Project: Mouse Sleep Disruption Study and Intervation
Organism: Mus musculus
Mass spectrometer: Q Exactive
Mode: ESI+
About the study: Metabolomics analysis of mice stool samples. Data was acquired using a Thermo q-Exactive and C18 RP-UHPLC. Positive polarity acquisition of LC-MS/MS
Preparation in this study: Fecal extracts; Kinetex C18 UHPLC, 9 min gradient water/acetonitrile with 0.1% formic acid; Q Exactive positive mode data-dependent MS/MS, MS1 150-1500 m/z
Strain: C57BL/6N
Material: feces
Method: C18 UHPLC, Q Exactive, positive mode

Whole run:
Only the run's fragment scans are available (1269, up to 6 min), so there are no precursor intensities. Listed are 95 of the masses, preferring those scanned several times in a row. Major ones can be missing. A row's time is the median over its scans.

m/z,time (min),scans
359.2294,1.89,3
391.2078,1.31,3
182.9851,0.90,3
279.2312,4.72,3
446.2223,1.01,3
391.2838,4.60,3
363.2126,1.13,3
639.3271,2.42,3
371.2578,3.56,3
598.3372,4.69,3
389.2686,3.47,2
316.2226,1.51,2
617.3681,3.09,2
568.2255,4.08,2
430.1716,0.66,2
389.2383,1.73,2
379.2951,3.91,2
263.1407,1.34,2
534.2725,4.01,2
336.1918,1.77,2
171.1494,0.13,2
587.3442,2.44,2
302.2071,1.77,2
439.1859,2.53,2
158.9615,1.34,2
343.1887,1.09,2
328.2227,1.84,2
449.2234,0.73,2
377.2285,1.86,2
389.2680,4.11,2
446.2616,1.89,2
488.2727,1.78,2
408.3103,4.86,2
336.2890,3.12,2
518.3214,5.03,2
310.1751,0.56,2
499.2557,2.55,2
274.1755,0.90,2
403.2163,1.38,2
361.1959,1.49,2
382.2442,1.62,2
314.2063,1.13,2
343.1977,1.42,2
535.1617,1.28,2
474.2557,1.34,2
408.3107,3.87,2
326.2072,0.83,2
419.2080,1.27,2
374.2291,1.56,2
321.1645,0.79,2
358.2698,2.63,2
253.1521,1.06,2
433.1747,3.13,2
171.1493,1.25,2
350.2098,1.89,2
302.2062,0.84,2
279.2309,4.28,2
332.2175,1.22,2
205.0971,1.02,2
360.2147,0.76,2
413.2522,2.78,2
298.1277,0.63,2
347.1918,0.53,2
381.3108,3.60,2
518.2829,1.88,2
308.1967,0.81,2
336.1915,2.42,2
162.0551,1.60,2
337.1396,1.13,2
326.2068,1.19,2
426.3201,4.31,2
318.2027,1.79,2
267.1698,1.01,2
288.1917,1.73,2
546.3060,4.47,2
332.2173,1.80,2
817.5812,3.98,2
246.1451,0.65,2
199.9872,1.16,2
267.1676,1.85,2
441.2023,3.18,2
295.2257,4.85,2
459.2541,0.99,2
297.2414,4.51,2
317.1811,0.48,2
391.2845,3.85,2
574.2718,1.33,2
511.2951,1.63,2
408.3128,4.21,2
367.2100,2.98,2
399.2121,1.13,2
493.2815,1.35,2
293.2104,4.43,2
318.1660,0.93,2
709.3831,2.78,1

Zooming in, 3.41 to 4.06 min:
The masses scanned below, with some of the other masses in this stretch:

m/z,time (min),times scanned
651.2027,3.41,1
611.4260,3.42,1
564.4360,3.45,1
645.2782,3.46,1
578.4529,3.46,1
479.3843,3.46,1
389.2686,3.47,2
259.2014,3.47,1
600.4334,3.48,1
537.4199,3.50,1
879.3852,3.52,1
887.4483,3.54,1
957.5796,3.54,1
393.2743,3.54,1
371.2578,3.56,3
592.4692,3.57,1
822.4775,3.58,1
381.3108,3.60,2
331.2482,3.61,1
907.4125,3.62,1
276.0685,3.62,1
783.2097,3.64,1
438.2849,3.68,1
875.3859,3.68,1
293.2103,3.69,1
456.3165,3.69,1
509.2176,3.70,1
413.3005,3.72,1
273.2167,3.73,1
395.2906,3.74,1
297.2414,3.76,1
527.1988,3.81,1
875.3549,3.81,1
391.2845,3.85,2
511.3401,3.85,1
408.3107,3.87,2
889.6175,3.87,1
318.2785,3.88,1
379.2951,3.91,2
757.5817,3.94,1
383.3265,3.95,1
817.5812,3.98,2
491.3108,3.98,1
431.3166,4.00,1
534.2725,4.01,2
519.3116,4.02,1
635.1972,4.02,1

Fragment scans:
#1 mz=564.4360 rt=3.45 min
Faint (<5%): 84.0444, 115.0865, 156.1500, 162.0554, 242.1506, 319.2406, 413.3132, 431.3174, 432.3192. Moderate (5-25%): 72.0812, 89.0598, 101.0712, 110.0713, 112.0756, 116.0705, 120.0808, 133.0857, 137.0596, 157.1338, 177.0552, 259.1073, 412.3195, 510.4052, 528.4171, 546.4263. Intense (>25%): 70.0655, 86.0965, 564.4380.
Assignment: Ion formula probably C32H58N3O5+. Estimated probability 0.81.
Fragment ions:
564.4380 precursor
546.4263 C32H56N3O4+
528.4171 C32H54N3O3+
510.4052 C32H52N3O2+
432.3192 C25H42N3O3+
431.3174 C27H43O4+
412.3195 C22H42N3O4+
259.1073 C14H15N2O3+
242.1506 C11H20N3O3+
177.0552 C10H9O3+
162.0554 C9H8NO2+
157.1338 C8H17N2O+
156.1500 C8H18N3+
137.0596 C8H9O2+
116.0705 C5H10NO2+
115.0865 C5H11N2O+
112.0756 C6H10NO+
110.0713 C5H8N3+
101.0712 C4H9N2O+
86.0965 C5H12N+
84.0444 C4H6NO+
72.0812 C4H10N+
70.0655 C4H8N+

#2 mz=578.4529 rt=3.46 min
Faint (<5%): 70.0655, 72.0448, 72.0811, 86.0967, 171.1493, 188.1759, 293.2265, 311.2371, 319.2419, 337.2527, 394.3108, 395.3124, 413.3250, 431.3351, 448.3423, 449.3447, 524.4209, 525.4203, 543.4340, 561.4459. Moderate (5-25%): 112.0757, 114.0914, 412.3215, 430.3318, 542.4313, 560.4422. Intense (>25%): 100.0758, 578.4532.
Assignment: Ion C33H60N3O5+, likely [M+H]+ of C33H59N3O5; structure open. Estimated probability 0.98. Class: Steroids and steroid derivatives.
Chance of each structure for C33H59N3O5 [M+H]+:
CC(=O)NCCCCNCCCNC(=O)CCC(C)C1CCC2C3C(O)C(O)C4CC(O)CCC4(C)C3CCC12C: 0.12
N-acetyl-spermidine-CA, CC(=O)NCCCCNCCCNC(=O)CCC(C)C1CCC2C3C(O)CC4CC(O)CCC4(C)C3CC(O)C12C: 0.09
CC(=O)NCCCNCCCCNC(=O)CCC(C)C1CCC2C3C(O)CC4CC(O)CCC4(C)C3CC(O)C12C (in silico): 0.03
something else: 0.76
Fragment ions:
578.4532 precursor
560.4422 C33H58N3O4+
542.4313 C33H56N3O3+
524.4209 C33H54N3O2+
448.3423 C27H46NO4+
430.3318 C27H44NO3+
311.2371 C22H31O+
188.1759 C9H22N3O+
171.1493 C9H19N2O+
114.0914 C6H12NO+
112.0757 C6H10NO+
100.0758 C5H10NO+
86.0967 C5H12N+
72.0811 C4H10N+
70.0655 C4H8N+

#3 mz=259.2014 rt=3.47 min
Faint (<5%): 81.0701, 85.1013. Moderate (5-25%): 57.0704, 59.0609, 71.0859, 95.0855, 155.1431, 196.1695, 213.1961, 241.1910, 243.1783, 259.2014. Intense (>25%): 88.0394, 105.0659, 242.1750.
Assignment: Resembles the [M+H]+ spectrum of Asn-C10:0 (CCCCCCCCCC(=O)NC(CC(N)=O)C(=O)O, m/z 287.1965); the precursor differs by -CO. Likely C13H26N2O3, observed as [M+H]+. The formula is firmer than the structure.
Fragment ions:
259.2014 precursor
242.1750 C13H24NO3+
155.1431 C10H19O+
105.0659 C3H9N2O2+
95.0855 C7H11+
88.0394 C3H6NO2+
85.1013 C6H13+
81.0701 C6H9+
71.0859 C5H11+
59.0609 C2H7N2+
57.0704 C4H9+

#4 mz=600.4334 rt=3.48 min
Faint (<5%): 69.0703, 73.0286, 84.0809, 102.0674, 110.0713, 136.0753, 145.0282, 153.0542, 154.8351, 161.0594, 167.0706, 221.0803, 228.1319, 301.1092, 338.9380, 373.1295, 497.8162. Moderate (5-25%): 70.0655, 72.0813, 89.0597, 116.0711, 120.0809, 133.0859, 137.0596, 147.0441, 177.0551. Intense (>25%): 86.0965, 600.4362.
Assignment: Comes out with scan 2, and together they fit one molecule, C33H59N3O5, as [M+H]+ there and [M+Na]+ here. Likely N-acetyl-spermidine-CA, CC(=O)NCCCCNCCCNC(=O)CCC(C)C1CCC2C3C(O)CC4CC(O)CCC4(C)C3CC(O)C12C or a close isomer (C33H59N3O5, [M+Na]+). This ion alone may not settle the call. Estimated probability 0.72.
Fragment ions:
600.4362 precursor
228.1319 C8H19N3NaO3+
221.0803 C12H13O4+
177.0551 C10H9O3+
167.0706 C9H11O3+
161.0594 C10H9O2+
153.0542 C8H9O3+
147.0441 C9H7O2+
145.0282 C9H5O2+
137.0596 C8H9O2+
136.0753 C8H10NO+
116.0711 C5H10NO2+
110.0713 C5H8N3+
86.0965 C5H12N+
84.0809 C5H10N+
73.0286 C3H5O2+
72.0813 C4H10N+
70.0655 C4H8N+
69.0703 C5H9+

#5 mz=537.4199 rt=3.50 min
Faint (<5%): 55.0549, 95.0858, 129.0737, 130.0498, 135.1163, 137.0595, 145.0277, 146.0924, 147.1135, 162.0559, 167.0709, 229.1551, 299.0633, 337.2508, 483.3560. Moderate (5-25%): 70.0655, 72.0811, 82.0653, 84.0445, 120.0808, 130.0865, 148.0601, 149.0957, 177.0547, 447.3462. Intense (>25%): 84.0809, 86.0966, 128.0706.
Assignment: Small ions: 86.0966 C5H12N+, 84.0809 C5H10N+, 84.0445 C4H6NO+, 82.0653 C5H8N+, 72.0811 C4H10N+, 70.0655 C4H8N+. Often a marker: 86.0966 (leucine or isoleucine immonium), 84.0809 (lysine or pipecolate immonium), 70.0655 (proline immonium); isomers are possible.

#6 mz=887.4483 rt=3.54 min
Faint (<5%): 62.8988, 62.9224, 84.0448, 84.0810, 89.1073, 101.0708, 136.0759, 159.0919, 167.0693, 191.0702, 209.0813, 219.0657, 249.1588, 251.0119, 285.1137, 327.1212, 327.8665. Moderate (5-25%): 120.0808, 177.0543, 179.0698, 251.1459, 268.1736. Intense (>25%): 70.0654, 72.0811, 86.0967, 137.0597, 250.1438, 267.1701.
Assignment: Small ions: 86.0967 C5H12N+, 72.0811 C4H10N+, 70.0654 C4H8N+. Often a marker: 86.0967 (leucine or isoleucine immonium), 70.0654 (proline immonium); isomers are possible.

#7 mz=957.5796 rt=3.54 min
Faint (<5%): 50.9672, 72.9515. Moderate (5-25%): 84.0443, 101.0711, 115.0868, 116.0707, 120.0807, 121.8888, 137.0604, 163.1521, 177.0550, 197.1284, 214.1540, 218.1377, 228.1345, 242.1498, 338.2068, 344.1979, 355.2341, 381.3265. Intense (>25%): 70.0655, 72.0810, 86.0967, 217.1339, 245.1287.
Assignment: Small ions: 116.0707 C5H10NO2+, 115.0868 C5H11N2O+, 101.0711 C4H9N2O+, 86.0967 C5H12N+, 84.0443 C4H6NO+, 72.0810 C4H10N+, 70.0655 C4H8N+. Often a marker: 86.0967 (leucine or isoleucine immonium), 70.0655 (proline immonium); isomers are possible.

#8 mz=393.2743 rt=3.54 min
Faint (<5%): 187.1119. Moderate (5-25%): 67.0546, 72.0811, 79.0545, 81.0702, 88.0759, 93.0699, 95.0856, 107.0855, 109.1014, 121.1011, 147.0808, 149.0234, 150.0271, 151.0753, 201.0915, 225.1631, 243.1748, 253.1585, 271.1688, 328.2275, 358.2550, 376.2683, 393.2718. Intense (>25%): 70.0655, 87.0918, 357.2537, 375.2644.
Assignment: Ion C22H37N2O4+, likely [M+H]+ of C22H36N2O4; structure open. Estimated probability 0.84.
Fragment ions:
393.2718 precursor
375.2644 C22H35N2O3+
357.2537 C22H33N2O2+
328.2275 C21H30NO2+
243.1748 C17H23O+
201.0915 C13H13O2+
187.1119 C13H15O+
151.0753 C9H11O2+
149.0234 C8H5O3+
147.0808 C10H11O+
121.1011 C9H13+
109.1014 C8H13+
107.0855 C8H11+
95.0856 C7H11+
93.0699 C7H9+
88.0759 C4H10NO+
87.0918 C4H11N2+
81.0702 C6H9+
79.0545 C6H7+
72.0811 C4H10N+
70.0655 C4H8N+
67.0546 C5H7+

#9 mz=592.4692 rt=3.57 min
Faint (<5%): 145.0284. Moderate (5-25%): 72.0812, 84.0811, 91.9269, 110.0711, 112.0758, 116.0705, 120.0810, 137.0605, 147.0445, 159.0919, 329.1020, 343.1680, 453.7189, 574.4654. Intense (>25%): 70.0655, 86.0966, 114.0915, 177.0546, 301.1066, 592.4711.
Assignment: Small ions: 116.0705 C5H10NO2+, 86.0966 C5H12N+, 84.0811 C5H10N+, 72.0812 C4H10N+, 70.0655 C4H8N+. Often a marker: 86.0966 (leucine or isoleucine immonium), 70.0655 (proline immonium); isomers are possible.

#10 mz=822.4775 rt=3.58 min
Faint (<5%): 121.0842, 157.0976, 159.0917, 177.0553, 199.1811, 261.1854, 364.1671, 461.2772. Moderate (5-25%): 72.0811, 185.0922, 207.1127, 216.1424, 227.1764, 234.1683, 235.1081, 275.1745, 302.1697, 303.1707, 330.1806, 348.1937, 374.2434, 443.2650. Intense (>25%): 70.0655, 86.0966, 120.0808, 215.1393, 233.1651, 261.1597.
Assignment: Ion C43H64N7O9+, likely [M+H]+ of C43H63N7O9; structure open. Estimated probability 0.92.
Fragment ions:
374.2434 C21H32N3O3+
330.1806 C18H24N3O3+
303.1707 C17H23N2O3+
302.1697 C13H24N3O5+
275.1745 C16H23N2O2+
261.1597 C15H21N2O2+
235.1081 C12H15N2O3+
233.1651 C14H21N2O+
227.1764 C12H23N2O2+
215.1393 C10H19N2O3+
207.1127 C11H15N2O2+
185.0922 C8H13N2O3+
157.0976 C7H13N2O2+
86.0966 C5H12N+
72.0811 C4H10N+
70.0655 C4H8N+

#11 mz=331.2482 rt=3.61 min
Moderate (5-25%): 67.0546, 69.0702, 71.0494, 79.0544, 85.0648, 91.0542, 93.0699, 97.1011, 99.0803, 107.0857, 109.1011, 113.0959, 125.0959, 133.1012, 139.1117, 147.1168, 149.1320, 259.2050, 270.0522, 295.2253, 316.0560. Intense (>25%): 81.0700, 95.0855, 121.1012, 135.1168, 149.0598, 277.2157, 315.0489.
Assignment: Ion C18H35O5+, likely [M+H]+ of C18H34O5; structure open. Estimated probability 0.98.
Fragment ions:
295.2253 C18H31O3+
277.2157 C18H29O2+
259.2050 C18H27O+
149.1320 C11H17+
149.0598 C9H9O2+
147.1168 C11H15+
139.1117 C9H15O+
135.1168 C10H15+
133.1012 C10H13+
125.0959 C8H13O+
121.1012 C9H13+
113.0959 C7H13O+
109.1011 C8H13+
107.0857 C8H11+
99.0803 C6H11O+
97.1011 C7H13+
95.0855 C7H11+
93.0699 C7H9+
91.0542 C7H7+
85.0648 C5H9O+
81.0700 C6H9+
79.0544 C6H7+
71.0494 C4H7O+
69.0702 C5H9+
67.0546 C5H7+

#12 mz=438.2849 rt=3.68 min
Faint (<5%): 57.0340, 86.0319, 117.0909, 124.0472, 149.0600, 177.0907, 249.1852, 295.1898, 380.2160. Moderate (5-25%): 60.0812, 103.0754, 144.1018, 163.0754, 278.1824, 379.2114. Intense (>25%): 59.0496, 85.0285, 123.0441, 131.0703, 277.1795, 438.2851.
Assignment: [M+H]+ of CAR 17:4;O2, C24H39NO6 (rule-based lipid annotation).
Fragment ions:
438.2851 precursor
379.2114 C21H31O6+
277.1795 C17H25O3+
163.0754 C10H11O2+
144.1018 C7H14NO2+
131.0703 C6H11O3+
123.0441 C7H7O2+
103.0754 C5H11O2+
85.0285 C4H5O2+
60.0812 C3H10N+
59.0496 C3H7O+

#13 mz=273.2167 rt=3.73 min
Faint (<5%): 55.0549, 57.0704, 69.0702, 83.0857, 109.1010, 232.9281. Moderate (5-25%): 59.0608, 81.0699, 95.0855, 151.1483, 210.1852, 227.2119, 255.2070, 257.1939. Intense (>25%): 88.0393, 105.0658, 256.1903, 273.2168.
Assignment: Ion C14H29N2O3+, likely [M+H]+ of C14H28N2O3; structure open. Estimated probability 0.99.
Fragment ions:
273.2168 precursor
256.1903 C14H26NO3+
255.2070 C14H27N2O2+
227.2119 C13H27N2O+
210.1852 C13H24NO+
151.1483 C11H19+
105.0658 C3H9N2O2+
95.0855 C7H11+
88.0393 C3H6NO2+
81.0699 C6H9+
59.0608 C2H7N2+

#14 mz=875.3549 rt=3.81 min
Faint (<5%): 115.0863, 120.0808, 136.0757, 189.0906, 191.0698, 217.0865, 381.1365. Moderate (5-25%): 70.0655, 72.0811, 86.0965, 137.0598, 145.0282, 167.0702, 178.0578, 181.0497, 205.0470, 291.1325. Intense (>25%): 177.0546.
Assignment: Small ions: 86.0965 C5H12N+, 72.0811 C4H10N+, 70.0655 C4H8N+.

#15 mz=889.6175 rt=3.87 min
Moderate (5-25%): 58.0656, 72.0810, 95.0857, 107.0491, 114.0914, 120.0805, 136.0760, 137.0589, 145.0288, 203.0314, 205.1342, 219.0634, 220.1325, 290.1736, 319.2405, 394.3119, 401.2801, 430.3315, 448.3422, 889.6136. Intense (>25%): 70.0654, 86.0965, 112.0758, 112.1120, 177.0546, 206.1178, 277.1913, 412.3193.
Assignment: Small ions: 112.1120 C7H14N+, 95.0857 C7H11+, 86.0965 C5H12N+, 72.0810 C4H10N+, 70.0654 C4H8N+, 58.0656 C3H8N+. Often a marker: 86.0965 (leucine or isoleucine immonium), 70.0654 (proline immonium); isomers are possible.

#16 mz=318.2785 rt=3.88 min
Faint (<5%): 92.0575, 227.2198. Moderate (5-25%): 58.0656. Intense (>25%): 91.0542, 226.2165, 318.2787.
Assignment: Ion C21H36NO+, likely [M]+ of C21H36NO; structure open. Estimated probability 0.94. Class: Benzene and substituted derivatives.
Chance of each structure for C21H36NO [M]+:
CC(=O)CCCCCCCCCC[N+](C)(C)Cc1ccccc1 (in silico): 0.23
something else: 0.77
Fragment ions:
318.2787 precursor
226.2165 C14H28NO+
91.0542 C7H7+
58.0656 C3H8N+

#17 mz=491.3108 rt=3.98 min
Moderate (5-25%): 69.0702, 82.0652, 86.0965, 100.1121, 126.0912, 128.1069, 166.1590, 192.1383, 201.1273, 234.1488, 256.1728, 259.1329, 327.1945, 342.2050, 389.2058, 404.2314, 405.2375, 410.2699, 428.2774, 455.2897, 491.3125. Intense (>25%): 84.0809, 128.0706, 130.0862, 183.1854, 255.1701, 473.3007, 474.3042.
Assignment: Ion formula probably C27H43N2O6+. Estimated probability 0.77.
Fragment ions:
491.3125 precursor
473.3007 C27H41N2O5+
455.2897 C27H39N2O4+
428.2774 C26H38NO4+
410.2699 C26H36NO3+
405.2375 C22H33N2O5+
389.2058 C21H29N2O5+
342.2050 C21H28NO3+
327.1945 C21H27O3+
259.1329 C16H19O3+
255.1701 C13H23N2O3+
234.1488 C14H20NO2+
201.1273 C14H17O+
192.1383 C12H18NO+
183.1854 C11H23N2+
166.1590 C11H20N+
130.0862 C6H12NO2+
128.1069 C7H14NO+
128.0706 C6H10NO2+
126.0912 C7H12NO+
100.1121 C6H14N+
86.0965 C5H12N+
84.0809 C5H10N+
82.0652 C5H8N+
69.0702 C5H9+

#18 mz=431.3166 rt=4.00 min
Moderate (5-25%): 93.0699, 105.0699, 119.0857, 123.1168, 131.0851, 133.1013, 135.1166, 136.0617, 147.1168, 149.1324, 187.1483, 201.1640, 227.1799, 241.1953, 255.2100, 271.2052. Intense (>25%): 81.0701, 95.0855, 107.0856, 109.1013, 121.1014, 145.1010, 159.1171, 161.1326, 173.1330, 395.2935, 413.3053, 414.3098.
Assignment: The ion is C27H43O4+. Estimated probability 1.00. Class: Steroids and steroid derivatives.
Fragment ions:
413.3053 C27H41O3+
395.2935 C27H39O2+
271.2052 C19H27O+
255.2100 C19H27+
241.1953 C18H25+
227.1799 C17H23+
201.1640 C15H21+
187.1483 C14H19+
173.1330 C13H17+
161.1326 C12H17+
159.1171 C12H15+
149.1324 C11H17+
147.1168 C11H15+
145.1010 C11H13+
135.1166 C10H15+
133.1013 C10H13+
131.0851 C10H11+
123.1168 C9H15+
121.1014 C9H13+
119.0857 C9H11+
109.1013 C8H13+
107.0856 C8H11+
105.0699 C8H9+
95.0855 C7H11+
93.0699 C7H9+
81.0701 C6H9+

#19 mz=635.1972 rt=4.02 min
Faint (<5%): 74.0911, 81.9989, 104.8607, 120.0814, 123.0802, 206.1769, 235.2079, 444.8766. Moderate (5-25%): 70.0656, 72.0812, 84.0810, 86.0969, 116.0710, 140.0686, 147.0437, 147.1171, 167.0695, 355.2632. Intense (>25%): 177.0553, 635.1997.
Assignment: Small ions: 147.1171 C11H15+, 116.0710 C5H10NO2+, 86.0969 C5H12N+, 84.0810 C5H10N+, 72.0812 C4H10N+, 70.0656 C4H8N+. Often a marker: 86.0969 (leucine or isoleucine immonium), 84.0810 (lysine or pipecolate immonium), 70.0656 (proline immonium); isomers are possible.

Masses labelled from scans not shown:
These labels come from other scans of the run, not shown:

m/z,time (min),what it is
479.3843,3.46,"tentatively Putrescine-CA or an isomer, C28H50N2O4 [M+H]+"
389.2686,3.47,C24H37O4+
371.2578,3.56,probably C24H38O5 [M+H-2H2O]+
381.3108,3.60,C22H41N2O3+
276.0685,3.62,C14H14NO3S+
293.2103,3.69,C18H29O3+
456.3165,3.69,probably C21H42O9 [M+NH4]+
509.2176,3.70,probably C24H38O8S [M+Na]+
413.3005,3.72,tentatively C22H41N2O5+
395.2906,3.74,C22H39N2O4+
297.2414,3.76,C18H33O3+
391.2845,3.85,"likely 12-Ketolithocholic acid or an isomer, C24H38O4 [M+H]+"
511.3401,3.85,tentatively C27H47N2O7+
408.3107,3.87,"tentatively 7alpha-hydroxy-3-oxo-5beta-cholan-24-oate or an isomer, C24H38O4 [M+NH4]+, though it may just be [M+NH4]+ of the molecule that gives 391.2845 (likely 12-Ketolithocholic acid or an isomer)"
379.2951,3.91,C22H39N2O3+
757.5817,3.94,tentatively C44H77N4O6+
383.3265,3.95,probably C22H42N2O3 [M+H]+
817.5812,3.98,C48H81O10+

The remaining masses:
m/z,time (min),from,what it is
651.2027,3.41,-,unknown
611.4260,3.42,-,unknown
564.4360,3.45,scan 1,tentatively C32H58N3O5+
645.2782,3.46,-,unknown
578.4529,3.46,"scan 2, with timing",probably [M+H]+ of the molecule that gives 600.4334 (likely N-acetyl-spermidine-CA or an isomer)
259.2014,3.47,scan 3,probably C13H26N2O3 [M+H]+
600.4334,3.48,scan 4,"likely N-acetyl-spermidine-CA or an isomer, C33H59N3O5 [M+Na]+"
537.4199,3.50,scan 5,unknown
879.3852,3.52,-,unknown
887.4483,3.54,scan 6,unknown
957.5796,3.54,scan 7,unknown
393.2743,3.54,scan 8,probably C22H36N2O4 [M+H]+
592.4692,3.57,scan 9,unknown
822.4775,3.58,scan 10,probably C43H63N7O9 [M+H]+
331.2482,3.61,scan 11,probably C18H34O5 [M+H]+
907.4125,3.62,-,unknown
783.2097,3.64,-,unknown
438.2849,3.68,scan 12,"CAR 17:4;O2, C24H39NO6 [M+H]+"
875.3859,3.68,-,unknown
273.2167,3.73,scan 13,probably C14H28N2O3 [M+H]+
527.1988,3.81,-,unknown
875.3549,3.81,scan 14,unknown
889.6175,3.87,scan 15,unknown
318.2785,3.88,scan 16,probably C21H36NO [M]+
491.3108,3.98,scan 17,tentatively C27H43N2O6+
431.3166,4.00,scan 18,C27H43O4+
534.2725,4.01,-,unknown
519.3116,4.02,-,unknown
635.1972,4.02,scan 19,unknown

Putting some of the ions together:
- At 3.48 min, 2 masses probably come from one molecule, likely N-acetyl-spermidine-CA or an isomer (C33H59N3O5): 600.4334 [M+Na]+ and 578.4529 [M+H]+.